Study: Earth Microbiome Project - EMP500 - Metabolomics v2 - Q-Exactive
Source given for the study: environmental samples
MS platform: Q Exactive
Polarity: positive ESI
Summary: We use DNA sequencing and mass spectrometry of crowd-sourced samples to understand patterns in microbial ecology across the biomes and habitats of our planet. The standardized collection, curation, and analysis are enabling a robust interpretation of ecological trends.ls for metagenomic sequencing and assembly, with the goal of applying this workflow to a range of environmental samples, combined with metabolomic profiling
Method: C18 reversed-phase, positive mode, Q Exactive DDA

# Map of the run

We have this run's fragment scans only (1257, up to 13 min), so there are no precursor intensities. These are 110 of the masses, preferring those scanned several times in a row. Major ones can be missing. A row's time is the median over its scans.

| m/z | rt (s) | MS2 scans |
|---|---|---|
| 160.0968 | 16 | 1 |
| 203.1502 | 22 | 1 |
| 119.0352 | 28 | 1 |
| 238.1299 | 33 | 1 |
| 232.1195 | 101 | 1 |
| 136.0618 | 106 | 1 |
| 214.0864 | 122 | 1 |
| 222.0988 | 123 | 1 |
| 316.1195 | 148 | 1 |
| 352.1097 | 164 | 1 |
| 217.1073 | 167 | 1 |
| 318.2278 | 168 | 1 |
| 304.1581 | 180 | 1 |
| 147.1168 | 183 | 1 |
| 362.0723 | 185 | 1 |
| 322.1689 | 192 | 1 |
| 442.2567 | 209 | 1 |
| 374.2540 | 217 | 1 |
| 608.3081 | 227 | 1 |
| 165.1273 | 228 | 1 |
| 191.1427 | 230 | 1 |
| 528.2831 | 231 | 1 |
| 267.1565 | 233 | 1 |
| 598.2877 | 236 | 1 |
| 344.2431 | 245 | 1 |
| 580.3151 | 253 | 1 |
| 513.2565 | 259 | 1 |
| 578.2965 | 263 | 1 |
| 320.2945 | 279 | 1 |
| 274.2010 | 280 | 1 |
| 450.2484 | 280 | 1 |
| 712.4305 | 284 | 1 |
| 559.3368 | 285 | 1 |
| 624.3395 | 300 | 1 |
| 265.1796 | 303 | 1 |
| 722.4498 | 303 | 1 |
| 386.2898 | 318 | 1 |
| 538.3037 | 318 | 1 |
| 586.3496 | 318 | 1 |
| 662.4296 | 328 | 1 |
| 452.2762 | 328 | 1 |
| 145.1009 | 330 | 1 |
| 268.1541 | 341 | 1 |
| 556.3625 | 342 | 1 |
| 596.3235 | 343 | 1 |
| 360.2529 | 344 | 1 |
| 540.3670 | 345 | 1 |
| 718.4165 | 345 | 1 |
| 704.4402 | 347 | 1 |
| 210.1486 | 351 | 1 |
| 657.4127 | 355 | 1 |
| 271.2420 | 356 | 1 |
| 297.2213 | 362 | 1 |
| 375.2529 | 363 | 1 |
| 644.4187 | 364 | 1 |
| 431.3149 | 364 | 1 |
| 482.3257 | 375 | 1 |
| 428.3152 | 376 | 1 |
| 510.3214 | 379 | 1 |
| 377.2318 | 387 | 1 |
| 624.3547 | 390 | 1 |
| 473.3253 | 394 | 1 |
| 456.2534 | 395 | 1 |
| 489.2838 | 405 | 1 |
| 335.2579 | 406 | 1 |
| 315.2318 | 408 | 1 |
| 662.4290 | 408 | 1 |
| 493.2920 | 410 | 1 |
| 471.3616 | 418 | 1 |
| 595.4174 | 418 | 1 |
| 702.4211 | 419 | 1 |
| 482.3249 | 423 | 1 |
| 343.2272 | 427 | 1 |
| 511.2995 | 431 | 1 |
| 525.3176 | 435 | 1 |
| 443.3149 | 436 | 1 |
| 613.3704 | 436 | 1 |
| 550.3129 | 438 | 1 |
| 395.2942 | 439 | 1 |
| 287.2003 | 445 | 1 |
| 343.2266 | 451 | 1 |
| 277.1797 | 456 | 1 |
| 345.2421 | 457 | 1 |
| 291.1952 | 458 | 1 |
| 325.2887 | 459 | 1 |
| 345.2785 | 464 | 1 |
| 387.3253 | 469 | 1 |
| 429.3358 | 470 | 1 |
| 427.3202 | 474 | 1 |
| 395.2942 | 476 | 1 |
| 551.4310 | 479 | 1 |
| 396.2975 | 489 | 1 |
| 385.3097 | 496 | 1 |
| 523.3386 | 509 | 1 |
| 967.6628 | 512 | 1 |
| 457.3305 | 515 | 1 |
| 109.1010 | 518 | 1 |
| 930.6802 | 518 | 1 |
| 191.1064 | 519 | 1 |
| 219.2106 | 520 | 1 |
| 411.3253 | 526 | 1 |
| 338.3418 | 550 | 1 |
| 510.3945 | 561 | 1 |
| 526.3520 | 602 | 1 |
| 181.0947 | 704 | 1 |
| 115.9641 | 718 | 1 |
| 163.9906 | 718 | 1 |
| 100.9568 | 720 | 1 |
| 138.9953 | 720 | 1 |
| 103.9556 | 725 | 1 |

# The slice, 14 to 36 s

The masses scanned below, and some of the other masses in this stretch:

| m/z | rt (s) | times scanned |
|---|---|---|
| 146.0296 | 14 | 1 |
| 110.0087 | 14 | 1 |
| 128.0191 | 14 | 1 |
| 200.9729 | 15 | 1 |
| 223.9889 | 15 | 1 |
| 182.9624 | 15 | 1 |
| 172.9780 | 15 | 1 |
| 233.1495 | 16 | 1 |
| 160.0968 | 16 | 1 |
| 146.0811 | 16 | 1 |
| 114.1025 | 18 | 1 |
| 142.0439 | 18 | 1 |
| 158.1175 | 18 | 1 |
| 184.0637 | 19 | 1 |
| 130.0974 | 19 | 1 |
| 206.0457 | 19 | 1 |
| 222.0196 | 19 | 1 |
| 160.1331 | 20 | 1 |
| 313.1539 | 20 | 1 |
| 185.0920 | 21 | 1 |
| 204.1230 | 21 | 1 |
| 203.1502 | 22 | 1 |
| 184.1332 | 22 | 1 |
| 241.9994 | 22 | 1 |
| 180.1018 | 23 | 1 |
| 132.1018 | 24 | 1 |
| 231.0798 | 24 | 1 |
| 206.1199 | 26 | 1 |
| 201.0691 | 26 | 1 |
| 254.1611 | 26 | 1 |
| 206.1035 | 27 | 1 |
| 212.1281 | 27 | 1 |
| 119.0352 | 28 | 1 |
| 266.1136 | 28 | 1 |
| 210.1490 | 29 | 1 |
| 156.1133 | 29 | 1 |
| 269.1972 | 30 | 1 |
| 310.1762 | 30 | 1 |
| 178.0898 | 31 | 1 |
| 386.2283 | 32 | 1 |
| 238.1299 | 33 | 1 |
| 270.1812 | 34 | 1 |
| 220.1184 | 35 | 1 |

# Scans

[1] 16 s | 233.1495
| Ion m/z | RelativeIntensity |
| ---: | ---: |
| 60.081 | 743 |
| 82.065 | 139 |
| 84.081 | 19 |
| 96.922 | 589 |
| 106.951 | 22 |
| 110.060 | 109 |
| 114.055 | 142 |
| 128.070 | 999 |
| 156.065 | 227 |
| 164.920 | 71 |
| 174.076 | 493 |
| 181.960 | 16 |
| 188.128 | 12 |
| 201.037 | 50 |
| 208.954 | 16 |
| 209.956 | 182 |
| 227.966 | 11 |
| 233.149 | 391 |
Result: Composition C10H21N2O4+; not identified further. Confidence 1.00.
Peaks:
  60.081 C3H10N+
  82.065 C5H8N+
  110.060 C6H8NO+
  114.055 C5H8NO2+
  128.070 C6H10NO2+
  156.065 C7H10NO3+
  174.076 C7H12NO4+ loss of C3H9N
  233.149 C10H21N2O4+ (precursor)

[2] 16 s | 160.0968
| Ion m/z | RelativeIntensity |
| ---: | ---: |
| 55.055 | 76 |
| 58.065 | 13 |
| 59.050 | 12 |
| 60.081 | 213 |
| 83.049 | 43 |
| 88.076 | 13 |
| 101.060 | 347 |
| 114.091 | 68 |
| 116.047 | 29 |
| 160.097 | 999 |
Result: Putatively C2:0 N-Acyl 5-aminovaleric acid (C7H13NO3, [M+H]+): CC(=O)NCCCCC(=O)O.
Peaks:
  55.055 C4H7+
  58.065 C3H8N+
  59.050 C3H7O+
  60.081 C3H10N+
  83.049 C5H7O+ loss of C2H7NO2
  88.076 C4H10NO+ (*CCNC(C)=O)
  101.060 C5H9O2+ (*CCCCC(=O)O)
  114.091 C6H12NO+ loss of CH2O2
  160.097 C7H14NO3+ (precursor)

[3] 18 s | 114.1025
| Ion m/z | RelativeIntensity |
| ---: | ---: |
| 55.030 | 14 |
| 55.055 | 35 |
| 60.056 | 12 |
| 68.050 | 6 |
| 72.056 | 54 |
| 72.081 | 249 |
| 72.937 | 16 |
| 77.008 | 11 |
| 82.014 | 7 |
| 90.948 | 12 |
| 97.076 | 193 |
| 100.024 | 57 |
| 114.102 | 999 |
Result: Composition C5H12N3+; not identified further. Confidence 1.00.
Peaks:
  55.030 C2H3N2+ loss of C3H9N
  55.055 C4H7+ loss of CH5N3
  72.081 C4H10N+ loss of CH2N2
  97.076 C5H9N2+ loss of NH3
  114.102 C5H12N3+ (precursor)

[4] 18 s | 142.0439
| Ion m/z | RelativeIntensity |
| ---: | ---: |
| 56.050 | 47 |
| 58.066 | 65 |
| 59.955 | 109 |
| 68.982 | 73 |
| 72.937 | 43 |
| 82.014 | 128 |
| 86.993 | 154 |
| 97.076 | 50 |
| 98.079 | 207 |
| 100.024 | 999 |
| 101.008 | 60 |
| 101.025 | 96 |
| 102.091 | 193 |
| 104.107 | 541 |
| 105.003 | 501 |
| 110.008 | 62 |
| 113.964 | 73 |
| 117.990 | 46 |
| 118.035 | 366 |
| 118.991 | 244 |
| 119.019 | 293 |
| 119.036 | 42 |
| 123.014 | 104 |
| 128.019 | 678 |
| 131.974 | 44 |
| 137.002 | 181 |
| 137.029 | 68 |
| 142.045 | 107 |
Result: No annotation.

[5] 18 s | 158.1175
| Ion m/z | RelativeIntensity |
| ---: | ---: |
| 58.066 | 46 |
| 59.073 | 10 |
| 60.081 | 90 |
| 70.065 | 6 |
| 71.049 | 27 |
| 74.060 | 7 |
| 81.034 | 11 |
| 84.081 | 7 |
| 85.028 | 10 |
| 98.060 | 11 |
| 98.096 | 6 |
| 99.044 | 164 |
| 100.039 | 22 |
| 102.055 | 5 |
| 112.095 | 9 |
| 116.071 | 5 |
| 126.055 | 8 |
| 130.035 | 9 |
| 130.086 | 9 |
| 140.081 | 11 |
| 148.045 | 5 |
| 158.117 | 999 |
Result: Composition C8H16NO2+; not identified further. Confidence 1.00.
Peaks:
  58.066 C3H8N+
  60.081 C3H10N+ loss of C5H6O2
  71.049 C4H7O+ loss of C4H9NO
  74.060 C3H8NO+ loss of C5H8O
  81.034 C5H5O+
  84.081 C5H10N+ loss of C3H6O2
  85.028 C4H5O2+ loss of C4H11N
  98.060 C5H8NO+ loss of C3H8O
  99.044 C5H7O2+ loss of C3H9N
  100.039 C4H6NO2+ loss of C4H10
  130.086 C6H12NO2+ loss of C2H4
  158.117 C8H16NO2+ (precursor)

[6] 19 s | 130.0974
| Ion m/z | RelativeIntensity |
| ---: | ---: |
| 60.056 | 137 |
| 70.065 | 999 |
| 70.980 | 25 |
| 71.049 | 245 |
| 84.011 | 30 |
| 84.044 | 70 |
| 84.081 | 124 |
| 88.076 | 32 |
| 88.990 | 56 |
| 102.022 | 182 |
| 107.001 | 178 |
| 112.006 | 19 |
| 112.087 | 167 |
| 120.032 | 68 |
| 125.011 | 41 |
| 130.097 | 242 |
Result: Composition C5H12N3O+; not identified further. Confidence 0.99.
Peaks:
  70.065 C4H8N+ loss of CH4N2O
  71.049 C4H7O+ loss of CH5N3
  84.044 C4H6NO+ loss of CH6N2
  112.087 C5H10N3+ loss of H2O
  130.097 C5H12N3O+ (precursor)
Structure candidates, most likely first:
  4-guanidinobutanal, N=C(N)NCCCC=O as [M+H]+ 0.15
  1-(diaminomethylidene)pyrrolidin-1-ium-2-ol, NC(N)=[N+]1CCCC1O as [M+H]+ 0.04
  something else 0.81

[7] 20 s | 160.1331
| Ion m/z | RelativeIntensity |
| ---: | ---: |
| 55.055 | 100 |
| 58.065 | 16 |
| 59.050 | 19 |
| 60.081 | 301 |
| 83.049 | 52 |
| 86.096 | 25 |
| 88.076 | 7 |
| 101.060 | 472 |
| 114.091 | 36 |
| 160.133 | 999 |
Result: Composition C8H18NO2+; not identified further. Confidence 1.00.
Peaks:
  55.055 C4H7+
  59.050 C3H7O+
  60.081 C3H10N+
  83.049 C5H7O+
  86.096 C5H12N+ loss of C3H6O2
  101.060 C5H9O2+ loss of C3H9N
  114.091 C6H12NO+ loss of C2H6O
  160.133 C8H18NO2+ (precursor)

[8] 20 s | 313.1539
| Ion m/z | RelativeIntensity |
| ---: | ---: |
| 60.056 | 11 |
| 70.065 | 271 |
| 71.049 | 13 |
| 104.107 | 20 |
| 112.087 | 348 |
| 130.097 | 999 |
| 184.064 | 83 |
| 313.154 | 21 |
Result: Small ions: 130.097 C5H12N3O+, 112.087 C5H10N3+, 70.065 C4H8N+. Often a marker: 70.065 (proline immonium); isomers are possible.

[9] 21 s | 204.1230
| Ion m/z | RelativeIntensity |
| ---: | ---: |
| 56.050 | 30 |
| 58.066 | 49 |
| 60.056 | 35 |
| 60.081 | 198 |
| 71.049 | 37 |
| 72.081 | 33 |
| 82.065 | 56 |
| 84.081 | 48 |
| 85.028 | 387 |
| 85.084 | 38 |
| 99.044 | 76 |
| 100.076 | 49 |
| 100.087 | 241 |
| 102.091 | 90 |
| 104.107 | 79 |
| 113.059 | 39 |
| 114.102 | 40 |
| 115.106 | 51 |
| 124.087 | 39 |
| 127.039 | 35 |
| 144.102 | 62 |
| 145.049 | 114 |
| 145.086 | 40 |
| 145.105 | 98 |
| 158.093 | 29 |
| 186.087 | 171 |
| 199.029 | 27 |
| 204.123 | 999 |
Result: Composition C9H18NO4+; not identified further. Confidence 1.00.
Peaks:
  56.050 C3H6N+
  58.066 C3H8N+
  60.081 C3H10N+
  71.049 C4H7O+
  72.081 C4H10N+
  82.065 C5H8N+
  84.081 C5H10N+
  85.028 C4H5O2+
  99.044 C5H7O2+
  100.076 C5H10NO+
  102.091 C5H12NO+
  104.107 C5H14NO+
  113.059 C6H9O2+ loss of C3H9NO2
  127.039 C6H7O3+
  144.102 C7H14NO2+ loss of C2H4O2
  145.049 C6H9O4+ loss of C3H9N
  145.086 C7H13O3+ loss of C2H5NO
  204.123 C9H18NO4+ (precursor)

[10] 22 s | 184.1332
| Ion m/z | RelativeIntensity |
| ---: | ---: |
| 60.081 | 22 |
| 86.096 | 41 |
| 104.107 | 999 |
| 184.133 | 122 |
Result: Composition C10H18NO2+; not identified further. Confidence 1.00.
Peaks:
  86.096 C5H12N+ loss of C5H6O2
  104.107 C5H14NO+ loss of C5H4O
  184.133 C10H18NO2+ (precursor)

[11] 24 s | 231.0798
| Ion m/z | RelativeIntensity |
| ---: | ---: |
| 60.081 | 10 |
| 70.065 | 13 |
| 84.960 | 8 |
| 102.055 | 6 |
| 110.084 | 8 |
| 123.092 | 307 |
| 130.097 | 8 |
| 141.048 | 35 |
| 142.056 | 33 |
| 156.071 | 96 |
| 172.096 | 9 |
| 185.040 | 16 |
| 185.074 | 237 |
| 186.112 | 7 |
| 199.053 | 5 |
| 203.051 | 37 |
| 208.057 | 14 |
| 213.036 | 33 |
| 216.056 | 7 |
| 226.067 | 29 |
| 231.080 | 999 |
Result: C9H15N2O3S+; most likely C9H14N2O3S as [M+H]+. No structure assigned. Confidence 0.74.
Peaks:
  70.065 C4H8N+
  123.092 C7H11N2+
  141.048 C6H9N2S+ loss of C3H6O3
  185.074 C8H13N2OS+ loss of CH2O2
  231.080 C9H15N2O3S+ (precursor)
Structure candidates for C9H14N2O3S [M+H]+, most likely first:
  reticulatin A, CSc1c(CC(O)C(=O)[O-])[n+](C)cn1C 0.39
  reticulatin B, COC(C(=O)[O-])c1c(SC)n(C)c[n+]1C 0.06
  Cc1nc(N(C)C)sc1CC(O)C(=O)O 0.05
  something else 0.50

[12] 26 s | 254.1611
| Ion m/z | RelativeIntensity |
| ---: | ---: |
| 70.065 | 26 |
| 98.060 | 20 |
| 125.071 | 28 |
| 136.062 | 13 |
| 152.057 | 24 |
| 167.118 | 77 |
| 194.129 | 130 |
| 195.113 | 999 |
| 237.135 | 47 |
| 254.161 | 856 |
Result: C11H20N5O2+; most likely C11H19N5O2 as [M+H]+. No structure assigned. Confidence 0.98.
Peaks:
  167.118 C9H15N2O+ loss of C2H5N3O
  194.129 C10H16N3O+ loss of CH4N2O
  195.113 C10H15N2O2+ loss of CH5N3
  237.135 C11H17N4O2+ loss of NH3
  254.161 C11H20N5O2+ (precursor)
Structure candidates for C11H19N5O2 [M+H]+, most likely first:
  Verpacamide A, NC(N)=NCCCC1NC(=O)C2CCCN2C1=O 0.59
  something else 0.41

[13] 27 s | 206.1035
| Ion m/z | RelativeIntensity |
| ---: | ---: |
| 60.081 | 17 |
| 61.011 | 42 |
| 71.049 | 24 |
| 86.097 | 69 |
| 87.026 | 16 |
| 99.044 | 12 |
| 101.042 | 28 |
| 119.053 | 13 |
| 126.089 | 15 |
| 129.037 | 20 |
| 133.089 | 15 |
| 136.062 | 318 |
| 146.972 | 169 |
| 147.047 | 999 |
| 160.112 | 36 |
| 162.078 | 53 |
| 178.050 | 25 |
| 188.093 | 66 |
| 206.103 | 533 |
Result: Small ions: 162.078 C7H8N5+, 136.062 C5H6N5+, 86.097 C5H12N+. Often a marker: 136.062 (protonated adenine); isomers are possible.

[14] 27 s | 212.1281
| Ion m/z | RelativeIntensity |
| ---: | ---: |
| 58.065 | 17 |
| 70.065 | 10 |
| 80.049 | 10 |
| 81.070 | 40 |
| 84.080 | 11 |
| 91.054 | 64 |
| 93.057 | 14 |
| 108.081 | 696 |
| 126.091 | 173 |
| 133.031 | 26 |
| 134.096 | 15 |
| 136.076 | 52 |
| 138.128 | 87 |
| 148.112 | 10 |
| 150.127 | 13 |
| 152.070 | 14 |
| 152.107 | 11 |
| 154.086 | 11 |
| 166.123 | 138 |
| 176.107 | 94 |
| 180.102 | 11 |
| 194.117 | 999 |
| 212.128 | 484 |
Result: Composition C11H18NO3+; not identified further. Confidence 1.00.
Peaks:
  81.070 C6H9+
  91.054 C7H7+
  108.081 C7H10N+
  126.091 C7H12NO+ loss of C4H6O2
  136.076 C8H10NO+ loss of C3H8O2
  138.128 C9H16N+ loss of C2H2O3
  166.123 C10H16NO+ loss of CH2O2
  176.107 C11H14NO+ loss of 2 H2O
  194.117 C11H16NO2+ loss of H2O
  212.128 C11H18NO3+ (precursor)

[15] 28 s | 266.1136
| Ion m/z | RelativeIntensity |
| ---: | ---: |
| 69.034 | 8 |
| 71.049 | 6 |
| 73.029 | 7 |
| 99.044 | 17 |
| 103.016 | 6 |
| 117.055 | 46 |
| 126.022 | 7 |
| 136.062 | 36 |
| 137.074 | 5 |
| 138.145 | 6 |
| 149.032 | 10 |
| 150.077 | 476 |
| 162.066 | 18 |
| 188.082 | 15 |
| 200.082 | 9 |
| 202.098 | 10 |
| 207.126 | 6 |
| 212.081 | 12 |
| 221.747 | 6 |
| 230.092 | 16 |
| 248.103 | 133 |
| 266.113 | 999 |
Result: Neutral losses: H2O to 248.103. Small ions: 150.077 C6H8N5+, 136.062 C5H6N5+, 117.055 C5H9O3+.

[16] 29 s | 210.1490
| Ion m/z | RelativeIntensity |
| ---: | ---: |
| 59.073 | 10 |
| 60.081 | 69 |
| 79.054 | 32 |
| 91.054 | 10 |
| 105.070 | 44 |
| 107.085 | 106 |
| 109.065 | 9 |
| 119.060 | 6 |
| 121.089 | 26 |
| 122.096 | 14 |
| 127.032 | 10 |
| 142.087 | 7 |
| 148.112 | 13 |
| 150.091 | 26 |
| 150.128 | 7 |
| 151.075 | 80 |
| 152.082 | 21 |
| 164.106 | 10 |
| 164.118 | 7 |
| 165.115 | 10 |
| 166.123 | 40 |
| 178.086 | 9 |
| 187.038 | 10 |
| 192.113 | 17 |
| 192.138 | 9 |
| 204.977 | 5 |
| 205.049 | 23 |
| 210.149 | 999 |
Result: Composition C12H20NO2+; not identified further. Confidence 1.00.
Peaks:
  60.081 C3H10N+
  79.054 C6H7+
  91.054 C7H7+
  105.070 C8H9+
  107.085 C8H11+
  109.065 C7H9O+
  122.096 C8H12N+ loss of C4H8O2
  142.087 C7H12NO2+ loss of C5H8
  148.112 C10H14N+ loss of C2H6O2
  150.091 C9H12NO+ loss of C3H8O
  150.128 C10H16N+ loss of C2H4O2
  151.075 C9H11O2+ loss of C3H9N
  164.106 C10H14NO+ loss of C2H6O
  166.123 C10H16NO+ loss of C2H4O
  192.138 C12H18NO+ loss of H2O
  210.149 C12H20NO2+ (precursor)

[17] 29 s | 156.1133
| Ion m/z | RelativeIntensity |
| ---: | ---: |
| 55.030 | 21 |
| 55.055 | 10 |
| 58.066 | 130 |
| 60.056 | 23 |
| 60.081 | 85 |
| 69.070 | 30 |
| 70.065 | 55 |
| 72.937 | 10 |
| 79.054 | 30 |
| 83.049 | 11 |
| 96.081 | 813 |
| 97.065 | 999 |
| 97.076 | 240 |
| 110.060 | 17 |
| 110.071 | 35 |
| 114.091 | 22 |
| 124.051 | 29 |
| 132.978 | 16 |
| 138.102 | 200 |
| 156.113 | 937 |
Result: Composition C7H14N3O+; not identified further. Confidence 0.99.
Peaks:
  58.066 C3H8N+ loss of C4H6N2O
  60.081 C3H10N+ loss of C4H4N2O
  70.065 C4H8N+ loss of C3H6N2O
  96.081 C6H10N+ loss of CH4N2O
  97.065 C6H9O+ loss of CH5N3
  97.076 C5H9N2+ loss of C2H5NO
  138.102 C7H12N3+ loss of H2O
  156.113 C7H14N3O+ (precursor)

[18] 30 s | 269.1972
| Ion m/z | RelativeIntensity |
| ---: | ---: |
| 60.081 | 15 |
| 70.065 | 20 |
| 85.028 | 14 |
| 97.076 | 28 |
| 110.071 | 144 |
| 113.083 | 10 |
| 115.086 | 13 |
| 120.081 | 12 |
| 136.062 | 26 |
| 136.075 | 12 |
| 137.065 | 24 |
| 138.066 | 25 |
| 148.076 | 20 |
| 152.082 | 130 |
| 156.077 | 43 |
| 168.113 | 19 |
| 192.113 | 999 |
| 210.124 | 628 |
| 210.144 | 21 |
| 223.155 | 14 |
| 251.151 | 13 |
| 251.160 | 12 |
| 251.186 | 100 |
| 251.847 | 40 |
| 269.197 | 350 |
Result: Ion formula probably C13H25N4O2+. Confidence 0.79.
Peaks:
  110.071 C5H8N3+
  152.082 C7H10N3O+
  156.077 C6H10N3O2+
  192.113 C10H14N3O+
  210.124 C10H16N3O2+ loss of C3H9N
  251.186 C13H23N4O+ loss of H2O
  269.197 C13H25N4O2+ (precursor)

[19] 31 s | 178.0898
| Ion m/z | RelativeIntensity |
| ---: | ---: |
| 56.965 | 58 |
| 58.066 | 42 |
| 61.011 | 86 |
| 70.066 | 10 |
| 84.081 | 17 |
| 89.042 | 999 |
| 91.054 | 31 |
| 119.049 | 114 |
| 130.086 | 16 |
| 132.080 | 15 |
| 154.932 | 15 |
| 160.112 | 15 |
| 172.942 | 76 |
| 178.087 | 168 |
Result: Composition C7H16NO2S+; not identified further. Confidence 0.98.
Peaks:
  58.066 C3H8N+
  61.011 C2H5S+
  89.042 C4H9S+ loss of C3H7NO2

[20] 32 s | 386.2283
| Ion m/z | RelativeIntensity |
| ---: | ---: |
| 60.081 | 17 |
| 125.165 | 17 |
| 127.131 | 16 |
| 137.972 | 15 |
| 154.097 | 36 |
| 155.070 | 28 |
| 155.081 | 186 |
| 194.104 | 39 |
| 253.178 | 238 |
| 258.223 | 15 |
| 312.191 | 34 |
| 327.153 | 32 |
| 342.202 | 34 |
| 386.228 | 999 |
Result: Formula candidates: C18H32N3O6+ 0.58. If right, neutral C18H31N3O6, [M+H]+. Assuming C18H32N3O6+: peaks explained: 342.202 C16H28N3O5+, 312.191 C15H26N3O4+, 155.081 C7H11N2O2+, 155.070 C8H11O3+, 154.097 C7H12N3O+, 60.081 C3H10N+.

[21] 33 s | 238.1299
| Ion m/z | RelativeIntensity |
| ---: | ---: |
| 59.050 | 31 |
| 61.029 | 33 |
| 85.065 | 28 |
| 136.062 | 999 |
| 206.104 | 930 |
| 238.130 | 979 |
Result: C10H16N5O2+; most likely C10H15N5O2 as [M+H]+. No structure assigned. Confidence 0.94.
Peaks:
  136.062 C5H6N5+
  206.104 C9H12N5O+ loss of CH4O
  238.130 C10H16N5O2+ (precursor)

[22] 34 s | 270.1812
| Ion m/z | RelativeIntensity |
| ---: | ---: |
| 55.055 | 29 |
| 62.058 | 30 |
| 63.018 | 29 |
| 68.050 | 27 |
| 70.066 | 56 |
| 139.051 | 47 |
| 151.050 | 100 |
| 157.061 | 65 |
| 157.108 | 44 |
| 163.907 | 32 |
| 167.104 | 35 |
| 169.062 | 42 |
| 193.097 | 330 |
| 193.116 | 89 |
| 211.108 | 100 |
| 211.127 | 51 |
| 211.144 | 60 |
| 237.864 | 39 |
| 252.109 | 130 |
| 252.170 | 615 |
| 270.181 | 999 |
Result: Ion formula probably C13H24N3O3+. This ion alone may not settle the call. Confidence 0.59.
Peaks:
  55.055 C4H7+
  68.050 C4H6N+
  70.066 C4H8N+
  139.051 C6H7N2O2+
  157.061 C6H9N2O3+
  193.097 C10H13N2O2+
  211.108 C10H15N2O3+ loss of C3H9N
  211.144 C11H19N2O2+ loss of C2H5NO
  252.170 C13H22N3O2+ loss of H2O
  270.181 C13H24N3O3+ (precursor)

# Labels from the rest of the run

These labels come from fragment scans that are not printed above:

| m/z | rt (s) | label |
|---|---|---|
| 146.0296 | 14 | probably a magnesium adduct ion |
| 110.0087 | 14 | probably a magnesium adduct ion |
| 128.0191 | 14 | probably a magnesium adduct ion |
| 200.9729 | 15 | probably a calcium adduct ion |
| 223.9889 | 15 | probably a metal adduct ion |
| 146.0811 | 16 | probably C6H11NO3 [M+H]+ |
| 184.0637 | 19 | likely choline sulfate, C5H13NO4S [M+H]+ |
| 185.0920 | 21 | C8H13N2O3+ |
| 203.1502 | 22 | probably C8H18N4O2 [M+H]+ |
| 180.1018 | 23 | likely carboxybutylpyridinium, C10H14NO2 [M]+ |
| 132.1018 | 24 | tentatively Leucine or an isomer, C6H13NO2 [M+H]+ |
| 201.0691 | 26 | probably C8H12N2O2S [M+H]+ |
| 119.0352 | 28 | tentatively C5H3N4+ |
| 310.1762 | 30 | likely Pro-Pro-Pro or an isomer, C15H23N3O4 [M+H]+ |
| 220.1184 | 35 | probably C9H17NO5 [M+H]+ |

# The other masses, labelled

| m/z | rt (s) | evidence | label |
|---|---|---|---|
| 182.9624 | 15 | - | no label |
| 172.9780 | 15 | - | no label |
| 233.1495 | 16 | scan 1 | C10H21N2O4+ |
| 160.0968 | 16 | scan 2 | putatively C2:0 N-Acyl 5-aminovaleric acid, C7H13NO3 [M+H]+ |
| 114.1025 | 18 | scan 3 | C5H12N3+ |
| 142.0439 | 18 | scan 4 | no label |
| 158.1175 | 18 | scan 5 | C8H16NO2+ |
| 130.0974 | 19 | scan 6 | C5H12N3O+ |
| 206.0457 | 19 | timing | probably [M+Na]+ of the molecule that gives 184.0637 (likely choline sulfate) |
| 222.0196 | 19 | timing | probably [M+K]+ of the molecule that gives 184.0637 (likely choline sulfate) |
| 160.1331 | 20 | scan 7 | C8H18NO2+ |
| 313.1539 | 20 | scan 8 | no label |
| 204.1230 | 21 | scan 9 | C9H18NO4+ |
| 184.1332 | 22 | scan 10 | C10H18NO2+ |
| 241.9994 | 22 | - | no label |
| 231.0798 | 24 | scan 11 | probably C9H14N2O3S [M+H]+ |
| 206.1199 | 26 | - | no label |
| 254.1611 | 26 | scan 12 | probably C11H19N5O2 [M+H]+ |
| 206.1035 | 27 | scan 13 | no label |
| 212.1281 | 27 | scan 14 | C11H18NO3+ |
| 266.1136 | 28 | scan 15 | no label |
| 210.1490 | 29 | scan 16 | C12H20NO2+ |
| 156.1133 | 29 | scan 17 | C7H14N3O+ |
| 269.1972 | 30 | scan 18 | tentatively C13H25N4O2+ |
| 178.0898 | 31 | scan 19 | C7H16NO2S+ |
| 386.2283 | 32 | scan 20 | no label |
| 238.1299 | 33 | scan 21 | probably C10H15N5O2 [M+H]+ |
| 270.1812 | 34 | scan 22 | tentatively C13H24N3O3+ |

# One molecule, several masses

- At 19 s, 3 masses probably come from one molecule, likely choline sulfate (C5H13NO4S): 184.0637 [M+H]+, 206.0457 [M+Na]+ and 222.0196 [M+K]+.